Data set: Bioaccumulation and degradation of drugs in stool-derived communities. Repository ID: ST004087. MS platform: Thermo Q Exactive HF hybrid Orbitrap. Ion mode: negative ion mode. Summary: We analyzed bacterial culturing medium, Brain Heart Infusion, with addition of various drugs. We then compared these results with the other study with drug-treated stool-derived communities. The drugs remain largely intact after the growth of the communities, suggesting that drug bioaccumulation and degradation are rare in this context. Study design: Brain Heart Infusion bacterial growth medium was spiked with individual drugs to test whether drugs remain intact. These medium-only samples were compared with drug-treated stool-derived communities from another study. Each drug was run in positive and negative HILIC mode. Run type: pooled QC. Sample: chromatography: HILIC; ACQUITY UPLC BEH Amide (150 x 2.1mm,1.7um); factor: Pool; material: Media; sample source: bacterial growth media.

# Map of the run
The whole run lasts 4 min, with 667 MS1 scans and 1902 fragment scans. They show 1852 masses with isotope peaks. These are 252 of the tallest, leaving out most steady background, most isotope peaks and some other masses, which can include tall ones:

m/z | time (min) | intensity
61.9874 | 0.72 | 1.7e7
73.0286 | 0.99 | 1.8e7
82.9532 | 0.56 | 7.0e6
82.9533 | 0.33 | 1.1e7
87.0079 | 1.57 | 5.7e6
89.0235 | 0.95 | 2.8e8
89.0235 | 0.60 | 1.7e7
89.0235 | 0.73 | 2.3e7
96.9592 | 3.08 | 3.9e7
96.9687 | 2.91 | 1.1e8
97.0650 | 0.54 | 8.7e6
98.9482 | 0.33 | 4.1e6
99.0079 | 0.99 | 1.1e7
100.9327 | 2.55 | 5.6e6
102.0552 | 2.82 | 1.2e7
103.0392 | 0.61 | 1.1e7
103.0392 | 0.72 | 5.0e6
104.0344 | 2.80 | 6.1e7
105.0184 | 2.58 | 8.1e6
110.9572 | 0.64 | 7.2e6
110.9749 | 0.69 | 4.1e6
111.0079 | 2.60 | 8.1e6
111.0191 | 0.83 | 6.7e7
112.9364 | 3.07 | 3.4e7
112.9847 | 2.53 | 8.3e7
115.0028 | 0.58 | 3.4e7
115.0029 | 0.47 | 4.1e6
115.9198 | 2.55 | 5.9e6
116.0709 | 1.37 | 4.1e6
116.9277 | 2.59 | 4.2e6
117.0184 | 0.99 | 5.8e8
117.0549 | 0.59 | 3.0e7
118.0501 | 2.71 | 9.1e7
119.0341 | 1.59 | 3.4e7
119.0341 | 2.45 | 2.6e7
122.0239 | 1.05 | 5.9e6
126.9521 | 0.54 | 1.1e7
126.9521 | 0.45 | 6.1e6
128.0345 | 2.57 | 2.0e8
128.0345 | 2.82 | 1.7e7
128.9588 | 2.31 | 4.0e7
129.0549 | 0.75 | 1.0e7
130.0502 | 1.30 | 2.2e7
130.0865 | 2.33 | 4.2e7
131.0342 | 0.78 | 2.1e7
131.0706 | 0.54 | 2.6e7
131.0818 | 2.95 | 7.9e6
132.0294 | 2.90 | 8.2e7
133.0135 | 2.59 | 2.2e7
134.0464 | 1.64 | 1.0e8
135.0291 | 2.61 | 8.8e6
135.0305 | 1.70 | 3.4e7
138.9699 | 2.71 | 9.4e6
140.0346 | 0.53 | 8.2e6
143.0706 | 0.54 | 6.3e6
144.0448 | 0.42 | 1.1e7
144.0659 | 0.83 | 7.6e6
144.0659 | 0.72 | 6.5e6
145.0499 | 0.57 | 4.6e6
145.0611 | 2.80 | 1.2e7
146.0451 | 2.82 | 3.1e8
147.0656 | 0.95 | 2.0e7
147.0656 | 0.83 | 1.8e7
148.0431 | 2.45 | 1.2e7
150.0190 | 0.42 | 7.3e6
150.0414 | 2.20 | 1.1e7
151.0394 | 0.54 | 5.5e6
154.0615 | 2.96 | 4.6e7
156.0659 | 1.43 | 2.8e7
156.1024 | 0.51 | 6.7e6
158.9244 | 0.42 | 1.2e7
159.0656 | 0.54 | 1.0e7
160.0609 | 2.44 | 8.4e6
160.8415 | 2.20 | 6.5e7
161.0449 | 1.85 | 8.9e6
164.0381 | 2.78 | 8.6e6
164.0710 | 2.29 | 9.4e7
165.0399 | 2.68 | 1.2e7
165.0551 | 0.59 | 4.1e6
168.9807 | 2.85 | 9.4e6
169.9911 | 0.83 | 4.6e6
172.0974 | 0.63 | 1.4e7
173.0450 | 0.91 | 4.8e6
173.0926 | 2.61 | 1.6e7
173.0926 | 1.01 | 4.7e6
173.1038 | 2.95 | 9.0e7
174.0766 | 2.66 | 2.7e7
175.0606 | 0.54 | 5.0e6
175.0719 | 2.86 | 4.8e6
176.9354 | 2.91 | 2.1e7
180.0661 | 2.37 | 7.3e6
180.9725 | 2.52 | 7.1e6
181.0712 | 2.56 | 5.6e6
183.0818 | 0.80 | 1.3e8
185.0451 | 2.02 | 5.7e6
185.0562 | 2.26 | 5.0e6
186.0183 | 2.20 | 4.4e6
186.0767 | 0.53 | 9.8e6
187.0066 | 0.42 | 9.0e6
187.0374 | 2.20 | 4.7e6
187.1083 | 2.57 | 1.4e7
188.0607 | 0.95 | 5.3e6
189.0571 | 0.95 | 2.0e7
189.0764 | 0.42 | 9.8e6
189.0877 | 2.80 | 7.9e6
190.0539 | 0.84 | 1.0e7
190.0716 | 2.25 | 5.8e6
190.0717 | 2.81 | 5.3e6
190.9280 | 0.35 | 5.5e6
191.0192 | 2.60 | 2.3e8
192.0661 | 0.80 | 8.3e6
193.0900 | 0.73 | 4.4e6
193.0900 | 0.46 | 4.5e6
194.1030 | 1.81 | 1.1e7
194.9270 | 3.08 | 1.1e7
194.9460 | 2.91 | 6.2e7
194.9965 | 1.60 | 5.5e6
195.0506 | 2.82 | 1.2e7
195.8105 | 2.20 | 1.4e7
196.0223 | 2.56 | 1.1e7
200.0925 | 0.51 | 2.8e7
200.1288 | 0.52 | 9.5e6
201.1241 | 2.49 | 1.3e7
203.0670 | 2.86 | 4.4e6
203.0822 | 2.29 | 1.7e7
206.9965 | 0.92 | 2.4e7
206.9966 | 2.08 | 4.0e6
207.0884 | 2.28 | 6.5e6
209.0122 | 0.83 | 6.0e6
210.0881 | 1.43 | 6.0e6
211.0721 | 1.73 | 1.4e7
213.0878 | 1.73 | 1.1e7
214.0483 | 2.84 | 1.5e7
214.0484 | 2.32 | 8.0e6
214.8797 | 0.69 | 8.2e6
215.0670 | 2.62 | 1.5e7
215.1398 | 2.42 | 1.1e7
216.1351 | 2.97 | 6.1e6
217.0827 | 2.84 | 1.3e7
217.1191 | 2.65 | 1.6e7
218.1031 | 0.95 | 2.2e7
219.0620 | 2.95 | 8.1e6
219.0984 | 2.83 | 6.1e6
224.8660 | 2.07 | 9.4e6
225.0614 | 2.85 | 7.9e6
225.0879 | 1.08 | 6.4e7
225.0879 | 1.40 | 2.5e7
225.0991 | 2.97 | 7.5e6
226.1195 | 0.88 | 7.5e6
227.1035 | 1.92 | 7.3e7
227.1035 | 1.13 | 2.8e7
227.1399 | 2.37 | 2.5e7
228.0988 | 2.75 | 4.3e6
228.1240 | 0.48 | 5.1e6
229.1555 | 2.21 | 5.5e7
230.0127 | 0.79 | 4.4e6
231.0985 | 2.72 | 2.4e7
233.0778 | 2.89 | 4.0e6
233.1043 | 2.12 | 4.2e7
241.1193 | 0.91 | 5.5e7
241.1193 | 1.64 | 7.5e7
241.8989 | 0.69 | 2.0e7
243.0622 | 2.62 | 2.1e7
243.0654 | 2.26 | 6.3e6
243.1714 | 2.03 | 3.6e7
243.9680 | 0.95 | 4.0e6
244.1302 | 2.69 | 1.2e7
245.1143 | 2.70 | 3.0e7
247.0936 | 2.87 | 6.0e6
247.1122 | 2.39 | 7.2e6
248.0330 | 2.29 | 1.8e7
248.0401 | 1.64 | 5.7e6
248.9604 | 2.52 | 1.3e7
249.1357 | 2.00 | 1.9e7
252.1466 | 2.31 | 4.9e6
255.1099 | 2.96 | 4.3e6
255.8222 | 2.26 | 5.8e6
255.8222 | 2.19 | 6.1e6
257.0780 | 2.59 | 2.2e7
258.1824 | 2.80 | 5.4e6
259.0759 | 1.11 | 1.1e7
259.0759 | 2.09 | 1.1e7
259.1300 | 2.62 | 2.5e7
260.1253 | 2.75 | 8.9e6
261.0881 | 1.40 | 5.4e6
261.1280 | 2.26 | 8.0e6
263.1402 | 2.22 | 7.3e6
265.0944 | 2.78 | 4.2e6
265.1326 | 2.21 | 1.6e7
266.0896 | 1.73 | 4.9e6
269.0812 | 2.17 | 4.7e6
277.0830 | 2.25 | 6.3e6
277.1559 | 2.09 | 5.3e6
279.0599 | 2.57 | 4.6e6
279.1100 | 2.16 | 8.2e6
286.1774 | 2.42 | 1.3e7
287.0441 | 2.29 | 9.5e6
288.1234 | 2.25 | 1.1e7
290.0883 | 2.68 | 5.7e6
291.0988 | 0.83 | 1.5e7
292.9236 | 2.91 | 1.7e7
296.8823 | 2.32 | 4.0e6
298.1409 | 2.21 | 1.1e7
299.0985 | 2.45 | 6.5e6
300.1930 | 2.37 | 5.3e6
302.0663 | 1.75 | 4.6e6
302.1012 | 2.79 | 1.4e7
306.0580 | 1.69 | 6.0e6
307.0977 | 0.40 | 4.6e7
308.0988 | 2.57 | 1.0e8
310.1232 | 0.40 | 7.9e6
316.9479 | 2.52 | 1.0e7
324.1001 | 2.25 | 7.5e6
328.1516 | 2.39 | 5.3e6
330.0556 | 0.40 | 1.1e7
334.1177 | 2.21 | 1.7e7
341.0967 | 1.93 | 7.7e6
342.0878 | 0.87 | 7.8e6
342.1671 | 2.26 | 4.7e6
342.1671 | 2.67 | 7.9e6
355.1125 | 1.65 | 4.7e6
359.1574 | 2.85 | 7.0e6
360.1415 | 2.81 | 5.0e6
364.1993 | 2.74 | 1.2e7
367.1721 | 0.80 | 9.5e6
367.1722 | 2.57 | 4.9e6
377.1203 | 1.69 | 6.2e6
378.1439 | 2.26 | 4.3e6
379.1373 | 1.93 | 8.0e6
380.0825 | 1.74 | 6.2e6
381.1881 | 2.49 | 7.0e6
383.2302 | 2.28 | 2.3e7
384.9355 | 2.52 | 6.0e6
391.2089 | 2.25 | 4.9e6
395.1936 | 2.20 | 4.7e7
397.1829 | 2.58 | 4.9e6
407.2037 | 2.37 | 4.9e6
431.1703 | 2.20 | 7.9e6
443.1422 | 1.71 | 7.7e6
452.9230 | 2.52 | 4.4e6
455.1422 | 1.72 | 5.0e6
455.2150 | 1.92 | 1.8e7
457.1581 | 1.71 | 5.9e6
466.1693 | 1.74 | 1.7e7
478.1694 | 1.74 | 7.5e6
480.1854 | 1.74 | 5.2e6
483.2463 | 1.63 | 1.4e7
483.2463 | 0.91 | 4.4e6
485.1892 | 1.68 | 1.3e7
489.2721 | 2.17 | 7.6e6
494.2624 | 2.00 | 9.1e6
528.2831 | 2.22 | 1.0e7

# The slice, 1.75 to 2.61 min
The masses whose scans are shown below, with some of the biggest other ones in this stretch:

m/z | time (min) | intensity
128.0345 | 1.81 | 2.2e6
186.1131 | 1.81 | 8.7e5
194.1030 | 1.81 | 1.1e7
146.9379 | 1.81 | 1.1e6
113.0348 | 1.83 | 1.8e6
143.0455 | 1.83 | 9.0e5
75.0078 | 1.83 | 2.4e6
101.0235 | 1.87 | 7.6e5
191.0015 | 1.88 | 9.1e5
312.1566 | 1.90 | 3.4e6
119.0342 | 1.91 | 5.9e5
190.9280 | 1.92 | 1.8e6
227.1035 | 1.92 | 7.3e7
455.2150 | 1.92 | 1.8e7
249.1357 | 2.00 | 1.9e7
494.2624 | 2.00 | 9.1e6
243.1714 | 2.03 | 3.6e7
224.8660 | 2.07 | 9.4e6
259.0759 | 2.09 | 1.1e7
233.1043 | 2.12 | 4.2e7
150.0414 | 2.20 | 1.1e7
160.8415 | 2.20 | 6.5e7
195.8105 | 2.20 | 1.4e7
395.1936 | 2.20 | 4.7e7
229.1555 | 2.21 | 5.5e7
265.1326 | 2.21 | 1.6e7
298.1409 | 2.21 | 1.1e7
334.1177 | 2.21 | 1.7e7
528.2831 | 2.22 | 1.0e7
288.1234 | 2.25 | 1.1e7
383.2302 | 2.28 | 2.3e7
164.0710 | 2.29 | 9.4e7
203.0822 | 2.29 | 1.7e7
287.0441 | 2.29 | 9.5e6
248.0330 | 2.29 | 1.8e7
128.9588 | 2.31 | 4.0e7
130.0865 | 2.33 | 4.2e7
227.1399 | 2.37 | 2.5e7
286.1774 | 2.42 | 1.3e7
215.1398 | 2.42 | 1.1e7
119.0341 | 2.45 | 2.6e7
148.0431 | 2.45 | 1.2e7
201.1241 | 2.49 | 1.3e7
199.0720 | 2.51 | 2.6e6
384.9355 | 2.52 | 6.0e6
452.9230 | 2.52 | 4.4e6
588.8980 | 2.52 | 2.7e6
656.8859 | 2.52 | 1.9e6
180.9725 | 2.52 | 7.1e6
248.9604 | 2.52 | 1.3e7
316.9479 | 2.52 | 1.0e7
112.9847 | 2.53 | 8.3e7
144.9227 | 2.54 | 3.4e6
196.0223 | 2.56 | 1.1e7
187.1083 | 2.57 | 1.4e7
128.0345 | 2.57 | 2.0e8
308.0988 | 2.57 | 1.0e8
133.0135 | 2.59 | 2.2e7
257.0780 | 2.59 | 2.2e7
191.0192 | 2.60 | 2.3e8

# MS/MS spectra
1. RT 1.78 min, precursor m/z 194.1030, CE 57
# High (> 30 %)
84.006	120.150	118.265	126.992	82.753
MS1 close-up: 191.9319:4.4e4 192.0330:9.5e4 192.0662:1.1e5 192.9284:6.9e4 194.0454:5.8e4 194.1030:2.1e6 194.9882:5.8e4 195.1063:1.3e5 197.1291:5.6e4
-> Tentative composition C7H16NO5-. Some main peaks are unassigned, so the spectrum may be mixed.

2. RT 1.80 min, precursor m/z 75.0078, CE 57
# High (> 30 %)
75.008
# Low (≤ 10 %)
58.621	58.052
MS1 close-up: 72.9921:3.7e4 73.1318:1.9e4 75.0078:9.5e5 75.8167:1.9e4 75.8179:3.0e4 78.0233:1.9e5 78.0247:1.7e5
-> Composition C2H3O3-; not identified further. This scan alone may not settle the call.

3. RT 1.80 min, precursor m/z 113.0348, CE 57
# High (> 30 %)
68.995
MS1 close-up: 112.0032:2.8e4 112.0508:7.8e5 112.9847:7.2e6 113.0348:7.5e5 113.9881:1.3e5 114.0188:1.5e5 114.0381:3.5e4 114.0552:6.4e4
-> Composition C4H5N2O2-; not identified further. May be an in-source fragment. Some main peaks are unassigned, so the spectrum may be mixed. The spectrum may be mixed.

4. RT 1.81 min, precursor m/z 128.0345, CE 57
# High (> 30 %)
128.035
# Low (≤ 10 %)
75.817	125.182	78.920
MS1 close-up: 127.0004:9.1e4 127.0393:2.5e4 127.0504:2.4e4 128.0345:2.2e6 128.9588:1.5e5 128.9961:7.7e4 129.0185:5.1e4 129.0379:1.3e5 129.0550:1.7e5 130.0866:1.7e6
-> Composition C5H6NO3-; not identified further. This scan alone may not settle the call.

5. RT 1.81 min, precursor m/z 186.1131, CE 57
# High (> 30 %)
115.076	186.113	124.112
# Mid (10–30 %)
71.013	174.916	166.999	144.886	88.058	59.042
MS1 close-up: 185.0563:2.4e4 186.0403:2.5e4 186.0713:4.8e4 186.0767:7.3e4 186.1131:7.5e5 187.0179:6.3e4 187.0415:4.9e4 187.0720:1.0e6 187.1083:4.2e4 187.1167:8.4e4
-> Ion C9H16NO3-, likely [M-H]- of C9H17NO3; structure open. Estimated probability 0.88.
Assigned peaks:
- 71.013 = C3H3O2-
- 115.076 = C6H11O2- (loss of C3H5NO)
- 124.112 = C8H14N- (loss of CH2O3)
- 186.113 = C9H16NO3- (precursor)

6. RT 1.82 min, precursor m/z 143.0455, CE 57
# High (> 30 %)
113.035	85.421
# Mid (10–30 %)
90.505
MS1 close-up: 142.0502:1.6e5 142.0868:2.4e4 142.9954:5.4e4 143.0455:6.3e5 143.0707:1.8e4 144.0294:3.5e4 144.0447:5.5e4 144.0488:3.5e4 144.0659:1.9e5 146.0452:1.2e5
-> Ion C5H7N2O3-, likely [M-H]- of C5H8N2O3; structure open. This scan alone may not settle the call. Estimated probability 0.81.
Chance of each structure for C5H8N2O3 [M-H]-:
- 30% 3-(hydroxymethyl)piperazine-2,5-dione, O=C1CNC(=O)C(CO)N1
- 4% 5-(hydroxymethyl)-1-methylimidazolidine-2,4-dione, CN1C(=O)NC(=O)C1CO
- 66% other
Assigned peaks:
- 113.035 = C4H5N2O2- (loss of CH2O)

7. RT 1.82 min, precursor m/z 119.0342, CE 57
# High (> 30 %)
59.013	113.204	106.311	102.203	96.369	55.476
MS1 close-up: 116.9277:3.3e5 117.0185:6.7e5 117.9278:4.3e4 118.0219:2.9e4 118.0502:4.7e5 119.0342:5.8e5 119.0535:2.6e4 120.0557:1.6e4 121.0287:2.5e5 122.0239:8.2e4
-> Composition C4H7O4-; not identified further. This scan alone may not settle the call. Some main peaks are unassigned, so the spectrum may be mixed.

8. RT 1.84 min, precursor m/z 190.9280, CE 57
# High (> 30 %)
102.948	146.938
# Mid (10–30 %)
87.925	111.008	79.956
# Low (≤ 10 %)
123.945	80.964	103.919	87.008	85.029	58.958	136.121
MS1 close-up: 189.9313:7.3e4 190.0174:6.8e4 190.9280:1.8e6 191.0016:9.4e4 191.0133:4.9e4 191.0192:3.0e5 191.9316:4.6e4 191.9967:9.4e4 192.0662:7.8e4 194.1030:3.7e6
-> Reads as inorganic or metal-containing ion. Estimated probability 0.80.

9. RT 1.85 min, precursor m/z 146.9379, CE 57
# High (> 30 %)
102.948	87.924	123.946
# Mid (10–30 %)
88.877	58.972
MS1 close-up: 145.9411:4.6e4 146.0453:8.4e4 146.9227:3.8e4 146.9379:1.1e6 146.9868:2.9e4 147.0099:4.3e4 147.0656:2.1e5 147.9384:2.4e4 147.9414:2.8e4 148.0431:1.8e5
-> Reads as iron adduct ion (FeC2H3O4-). Estimated probability 0.96.

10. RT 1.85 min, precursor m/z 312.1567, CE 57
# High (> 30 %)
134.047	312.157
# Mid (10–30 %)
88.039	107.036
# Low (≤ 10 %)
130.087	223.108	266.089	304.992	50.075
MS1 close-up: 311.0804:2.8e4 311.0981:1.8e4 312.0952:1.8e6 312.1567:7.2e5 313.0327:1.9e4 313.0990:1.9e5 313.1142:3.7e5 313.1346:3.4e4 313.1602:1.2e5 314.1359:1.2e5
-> Ion C14H22N3O5-, likely [M-H]- of C14H23N3O5; structure open. This scan alone may not settle the call. Estimated probability 0.88. The spectrum may be mixed.
Chance of each structure for C14H23N3O5 [M-H]-:
- 9% CCC(C)C(NC(=O)C1CCC(=O)N1)C(=O)NC(C)C(=O)O (in silico)
- 4% CC(C)CC(NC(=O)C1CCC(=O)N1)C(=O)NC(C)C(=O)O (in silico)
- 87% other
Assigned peaks:
- 88.039 = C3H6NO2-
- 107.036 = C3H7O4-
- 130.087 = C6H12NO2-
- 134.047 = C4H8NO4-
- 223.108 = C11H15N2O3- (loss of C3H7NO2)
- 312.157 = C14H22N3O5- (precursor)

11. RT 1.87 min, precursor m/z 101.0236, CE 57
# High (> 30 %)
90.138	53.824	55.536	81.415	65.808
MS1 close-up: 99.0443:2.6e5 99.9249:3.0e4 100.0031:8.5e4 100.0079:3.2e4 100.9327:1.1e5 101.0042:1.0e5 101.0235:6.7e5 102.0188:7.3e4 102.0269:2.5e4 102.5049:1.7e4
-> Tentative composition C4H5O3-. This scan alone may not settle the call.

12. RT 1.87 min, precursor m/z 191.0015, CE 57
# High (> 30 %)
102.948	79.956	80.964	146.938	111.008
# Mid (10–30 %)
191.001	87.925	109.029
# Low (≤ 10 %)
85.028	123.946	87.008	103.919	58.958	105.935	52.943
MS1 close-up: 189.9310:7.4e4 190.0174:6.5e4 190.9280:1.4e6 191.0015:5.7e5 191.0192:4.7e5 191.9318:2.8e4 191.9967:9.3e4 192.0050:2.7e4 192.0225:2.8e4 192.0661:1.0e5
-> Tentative composition C6H7O5S-. Estimated probability 0.80. The spectrum may be mixed.
Assigned peaks:
- 80.964 = HO3S-
- 85.028 = C4H5O2-
- 87.008 = C3H3O3-
- 109.029 = C6H5O2- (loss of H2O3S)
- 111.008 = C5H3O3- (loss of CH4O2S)
- 191.001 = C6H7O5S- (precursor)

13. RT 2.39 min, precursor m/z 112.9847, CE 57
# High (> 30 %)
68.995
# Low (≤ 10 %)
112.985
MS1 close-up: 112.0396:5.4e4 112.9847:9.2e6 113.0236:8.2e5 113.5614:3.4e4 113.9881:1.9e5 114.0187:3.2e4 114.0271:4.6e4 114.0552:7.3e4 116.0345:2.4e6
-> [M-H]- of C2HF3O2, probably Trifluoroacetic acid, O=C(O)C(F)(F)F. Estimated probability 0.82. Class: Carboxylic acids and derivatives.
Chance of each structure for C2HF3O2 [M-H]-:
- 82% Trifluoroacetic acid, O=C(O)C(F)(F)F
- 18% other
Assigned peaks:
- 68.995 = CF3- (loss of CO2)
- 112.985 = C2F3O2- (precursor)

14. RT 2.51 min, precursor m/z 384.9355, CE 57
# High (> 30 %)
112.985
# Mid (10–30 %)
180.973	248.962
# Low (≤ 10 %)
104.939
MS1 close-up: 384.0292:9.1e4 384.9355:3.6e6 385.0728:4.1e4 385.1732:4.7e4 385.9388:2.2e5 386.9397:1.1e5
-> Reads as salt cluster ion (C6O6F9Na2-). Estimated probability 0.96.

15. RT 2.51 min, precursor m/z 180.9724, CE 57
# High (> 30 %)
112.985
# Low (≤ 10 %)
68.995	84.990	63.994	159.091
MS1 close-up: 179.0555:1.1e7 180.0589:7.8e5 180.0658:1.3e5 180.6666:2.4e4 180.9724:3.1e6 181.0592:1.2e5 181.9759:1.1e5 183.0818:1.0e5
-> Elutes with scan 13, and the two masses fit one molecule, C2HF3O2, as [M-H]- there and [M-H+HCOONa]- here. [M-H+HCOONa]- of C2HF3O2, probably Trifluoroacetic acid, O=C(O)C(F)(F)F. Estimated probability 0.77. Class: Carboxylic acids and derivatives. This ion alone may not settle the call.
Assigned peaks:
- 68.995 = CF3-
- 112.985 = C2F3O2- (loss of CHNaO2)

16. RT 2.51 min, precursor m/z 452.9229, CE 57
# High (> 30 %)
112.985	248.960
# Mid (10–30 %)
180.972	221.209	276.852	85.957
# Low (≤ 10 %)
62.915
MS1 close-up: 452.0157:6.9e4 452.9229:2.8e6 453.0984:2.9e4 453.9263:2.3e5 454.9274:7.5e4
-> Reads as inorganic or metal-containing ion. Estimated probability 0.80.

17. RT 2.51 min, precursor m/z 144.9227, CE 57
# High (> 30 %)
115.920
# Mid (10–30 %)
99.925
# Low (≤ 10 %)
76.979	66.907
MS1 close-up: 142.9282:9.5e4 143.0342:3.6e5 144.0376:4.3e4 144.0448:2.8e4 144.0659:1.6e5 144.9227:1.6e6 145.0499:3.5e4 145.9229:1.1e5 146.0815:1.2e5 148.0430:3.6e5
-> Reads as inorganic or metal-containing ion. Estimated probability 0.65.

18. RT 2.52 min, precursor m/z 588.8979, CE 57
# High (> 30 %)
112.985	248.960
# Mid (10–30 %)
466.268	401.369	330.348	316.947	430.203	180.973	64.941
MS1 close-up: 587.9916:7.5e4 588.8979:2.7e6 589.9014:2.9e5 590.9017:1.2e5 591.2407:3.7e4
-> Reads as inorganic or metal-containing ion. Estimated probability 0.80.

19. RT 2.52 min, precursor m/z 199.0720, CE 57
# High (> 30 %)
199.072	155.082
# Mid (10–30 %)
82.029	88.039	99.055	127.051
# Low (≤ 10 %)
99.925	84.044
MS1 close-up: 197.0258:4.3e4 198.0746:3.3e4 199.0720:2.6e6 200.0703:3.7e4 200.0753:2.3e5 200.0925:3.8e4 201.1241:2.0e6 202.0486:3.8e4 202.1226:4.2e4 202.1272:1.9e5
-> Likely 2-[[(2S)-5-oxopyrrolidine-2-carbonyl]amino]propanoic acid, CC(NC(=O)C1CCC(=O)N1)C(=O)O or a close isomer (C8H12N2O4, [M-H]-). Estimated probability 0.73. Class: Carboxylic acids and derivatives.
Assigned peaks:
- 82.029 = C4H4NO-
- 84.044 = C4H6NO-
- 88.039 = C3H6NO2-
- 99.055 = C4H7N2O-
- 127.051 = C5H7N2O2- (loss of C3H4O2)
- 155.082 = C7H11N2O2- (loss of CO2)
- 199.072 = C8H11N2O4- (precursor)

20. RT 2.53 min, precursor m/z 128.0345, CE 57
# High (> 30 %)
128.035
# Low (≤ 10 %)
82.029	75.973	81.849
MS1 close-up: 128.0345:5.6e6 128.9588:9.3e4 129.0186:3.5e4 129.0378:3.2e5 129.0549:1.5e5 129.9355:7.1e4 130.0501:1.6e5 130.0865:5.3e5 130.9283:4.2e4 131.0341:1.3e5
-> Composition C5H6NO3-; not identified further.

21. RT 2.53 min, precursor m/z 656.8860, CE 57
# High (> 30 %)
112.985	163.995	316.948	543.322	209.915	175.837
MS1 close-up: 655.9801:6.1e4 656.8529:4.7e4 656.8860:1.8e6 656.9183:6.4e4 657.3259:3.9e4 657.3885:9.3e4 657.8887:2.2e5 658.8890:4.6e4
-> Reads as inorganic or metal-containing ion. Estimated probability 0.65.

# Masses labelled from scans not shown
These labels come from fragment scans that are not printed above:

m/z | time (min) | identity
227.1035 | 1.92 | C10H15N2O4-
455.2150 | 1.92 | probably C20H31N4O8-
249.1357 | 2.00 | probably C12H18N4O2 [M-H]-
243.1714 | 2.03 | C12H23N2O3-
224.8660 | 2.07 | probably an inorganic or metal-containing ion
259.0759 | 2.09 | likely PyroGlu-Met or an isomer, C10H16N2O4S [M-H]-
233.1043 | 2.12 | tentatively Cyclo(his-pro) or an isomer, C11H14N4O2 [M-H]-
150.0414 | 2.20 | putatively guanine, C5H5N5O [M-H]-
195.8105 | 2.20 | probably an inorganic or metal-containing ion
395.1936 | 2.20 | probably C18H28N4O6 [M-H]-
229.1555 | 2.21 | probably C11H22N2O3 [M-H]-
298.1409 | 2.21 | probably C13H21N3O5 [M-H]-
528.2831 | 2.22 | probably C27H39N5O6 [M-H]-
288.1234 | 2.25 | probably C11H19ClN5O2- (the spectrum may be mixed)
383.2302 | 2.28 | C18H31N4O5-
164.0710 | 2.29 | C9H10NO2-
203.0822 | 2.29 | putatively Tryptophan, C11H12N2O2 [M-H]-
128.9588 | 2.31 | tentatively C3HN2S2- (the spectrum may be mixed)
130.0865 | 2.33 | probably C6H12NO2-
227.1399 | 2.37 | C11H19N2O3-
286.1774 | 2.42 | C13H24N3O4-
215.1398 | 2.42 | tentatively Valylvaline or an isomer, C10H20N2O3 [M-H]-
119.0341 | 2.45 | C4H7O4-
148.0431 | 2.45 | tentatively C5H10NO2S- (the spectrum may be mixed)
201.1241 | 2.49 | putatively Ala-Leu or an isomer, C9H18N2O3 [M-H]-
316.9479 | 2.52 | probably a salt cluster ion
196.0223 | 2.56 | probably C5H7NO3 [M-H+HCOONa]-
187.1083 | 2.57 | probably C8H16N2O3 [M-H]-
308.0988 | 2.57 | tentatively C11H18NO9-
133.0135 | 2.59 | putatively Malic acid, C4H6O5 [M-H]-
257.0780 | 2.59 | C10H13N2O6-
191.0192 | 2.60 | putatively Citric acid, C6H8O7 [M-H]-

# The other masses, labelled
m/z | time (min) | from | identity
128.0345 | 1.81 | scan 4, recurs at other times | probably C5H6NO3- (perhaps background, or a peak's tail)
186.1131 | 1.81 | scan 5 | probably C9H17NO3 [M-H]-
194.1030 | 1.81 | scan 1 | tentatively C7H16NO5- (the spectrum may be mixed)
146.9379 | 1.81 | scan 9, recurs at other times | probably an iron adduct ion (perhaps background, or a peak's tail)
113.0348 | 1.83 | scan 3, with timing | C4H5N2O2-, probably an in-source fragment of the molecule that gives 143.0455 (C5H8N2O3)
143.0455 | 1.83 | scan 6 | probably C5H8N2O3 [M-H]-
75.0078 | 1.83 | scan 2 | probably C2H3O3-
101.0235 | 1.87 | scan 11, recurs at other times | tentatively C4H5O3- (perhaps background, or a peak's tail)
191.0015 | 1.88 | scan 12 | tentatively C6H7O5S- (the spectrum may be mixed)
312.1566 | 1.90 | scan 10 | probably C14H23N3O5 [M-H]- (the spectrum may be mixed)
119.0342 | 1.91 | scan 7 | probably C4H7O4- (the spectrum may be mixed)
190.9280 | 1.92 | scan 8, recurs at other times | probably an inorganic or metal-containing ion (perhaps background, or a peak's tail)
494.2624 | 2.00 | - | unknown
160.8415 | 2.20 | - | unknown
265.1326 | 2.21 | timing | probably [M+Cl]- of the molecule that gives 229.1555 (C11H22N2O3)
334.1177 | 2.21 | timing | probably [M+Cl]- of the molecule that gives 298.1409 (C13H21N3O5)
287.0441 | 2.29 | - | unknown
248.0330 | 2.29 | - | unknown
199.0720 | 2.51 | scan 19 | likely 2-[[(2S)-5-oxopyrrolidine-2-carbonyl]amino]propanoic acid or an isomer, C8H12N2O4 [M-H]-
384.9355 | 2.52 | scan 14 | probably a salt cluster ion
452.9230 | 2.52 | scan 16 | probably an inorganic or metal-containing ion
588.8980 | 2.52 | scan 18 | probably an inorganic or metal-containing ion
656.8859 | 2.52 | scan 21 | probably an inorganic or metal-containing ion
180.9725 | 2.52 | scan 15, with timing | probably [M-H+HCOONa]- of the molecule that gives 112.9847 (likely Trifluoroacetic acid), usually a lab contaminant
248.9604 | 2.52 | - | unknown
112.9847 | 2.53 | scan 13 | likely Trifluoroacetic acid, C2HF3O2 [M-H]-, usually a lab contaminant
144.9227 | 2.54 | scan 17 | probably an inorganic or metal-containing ion
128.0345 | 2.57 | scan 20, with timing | probably [M-H]- of the molecule that gives 196.0223 (C5H7NO3)

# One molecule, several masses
- At 1.83 min, 2 masses probably come from one molecule, C5H8N2O3: 143.0455 [M-H]- and 113.0348 fragment.
- At 2.21 min, 2 masses probably come from one molecule, C11H22N2O3: 229.1555 [M-H]- and 265.1326 [M+Cl]-.
- At 2.21 min, 2 masses probably come from one molecule, C13H21N3O5: 298.1409 [M-H]- and 334.1177 [M+Cl]-.
- At 2.53 min, 2 masses probably come from one molecule, likely Trifluoroacetic acid (C2HF3O2), usually a lab contaminant: 112.9847 [M-H]- and 180.9725 [M-H+HCOONa]-.
- At 2.56 min, 2 masses probably come from one molecule, C5H7NO3: 196.0223 [M-H+HCOONa]- and 128.0345 [M-H]-.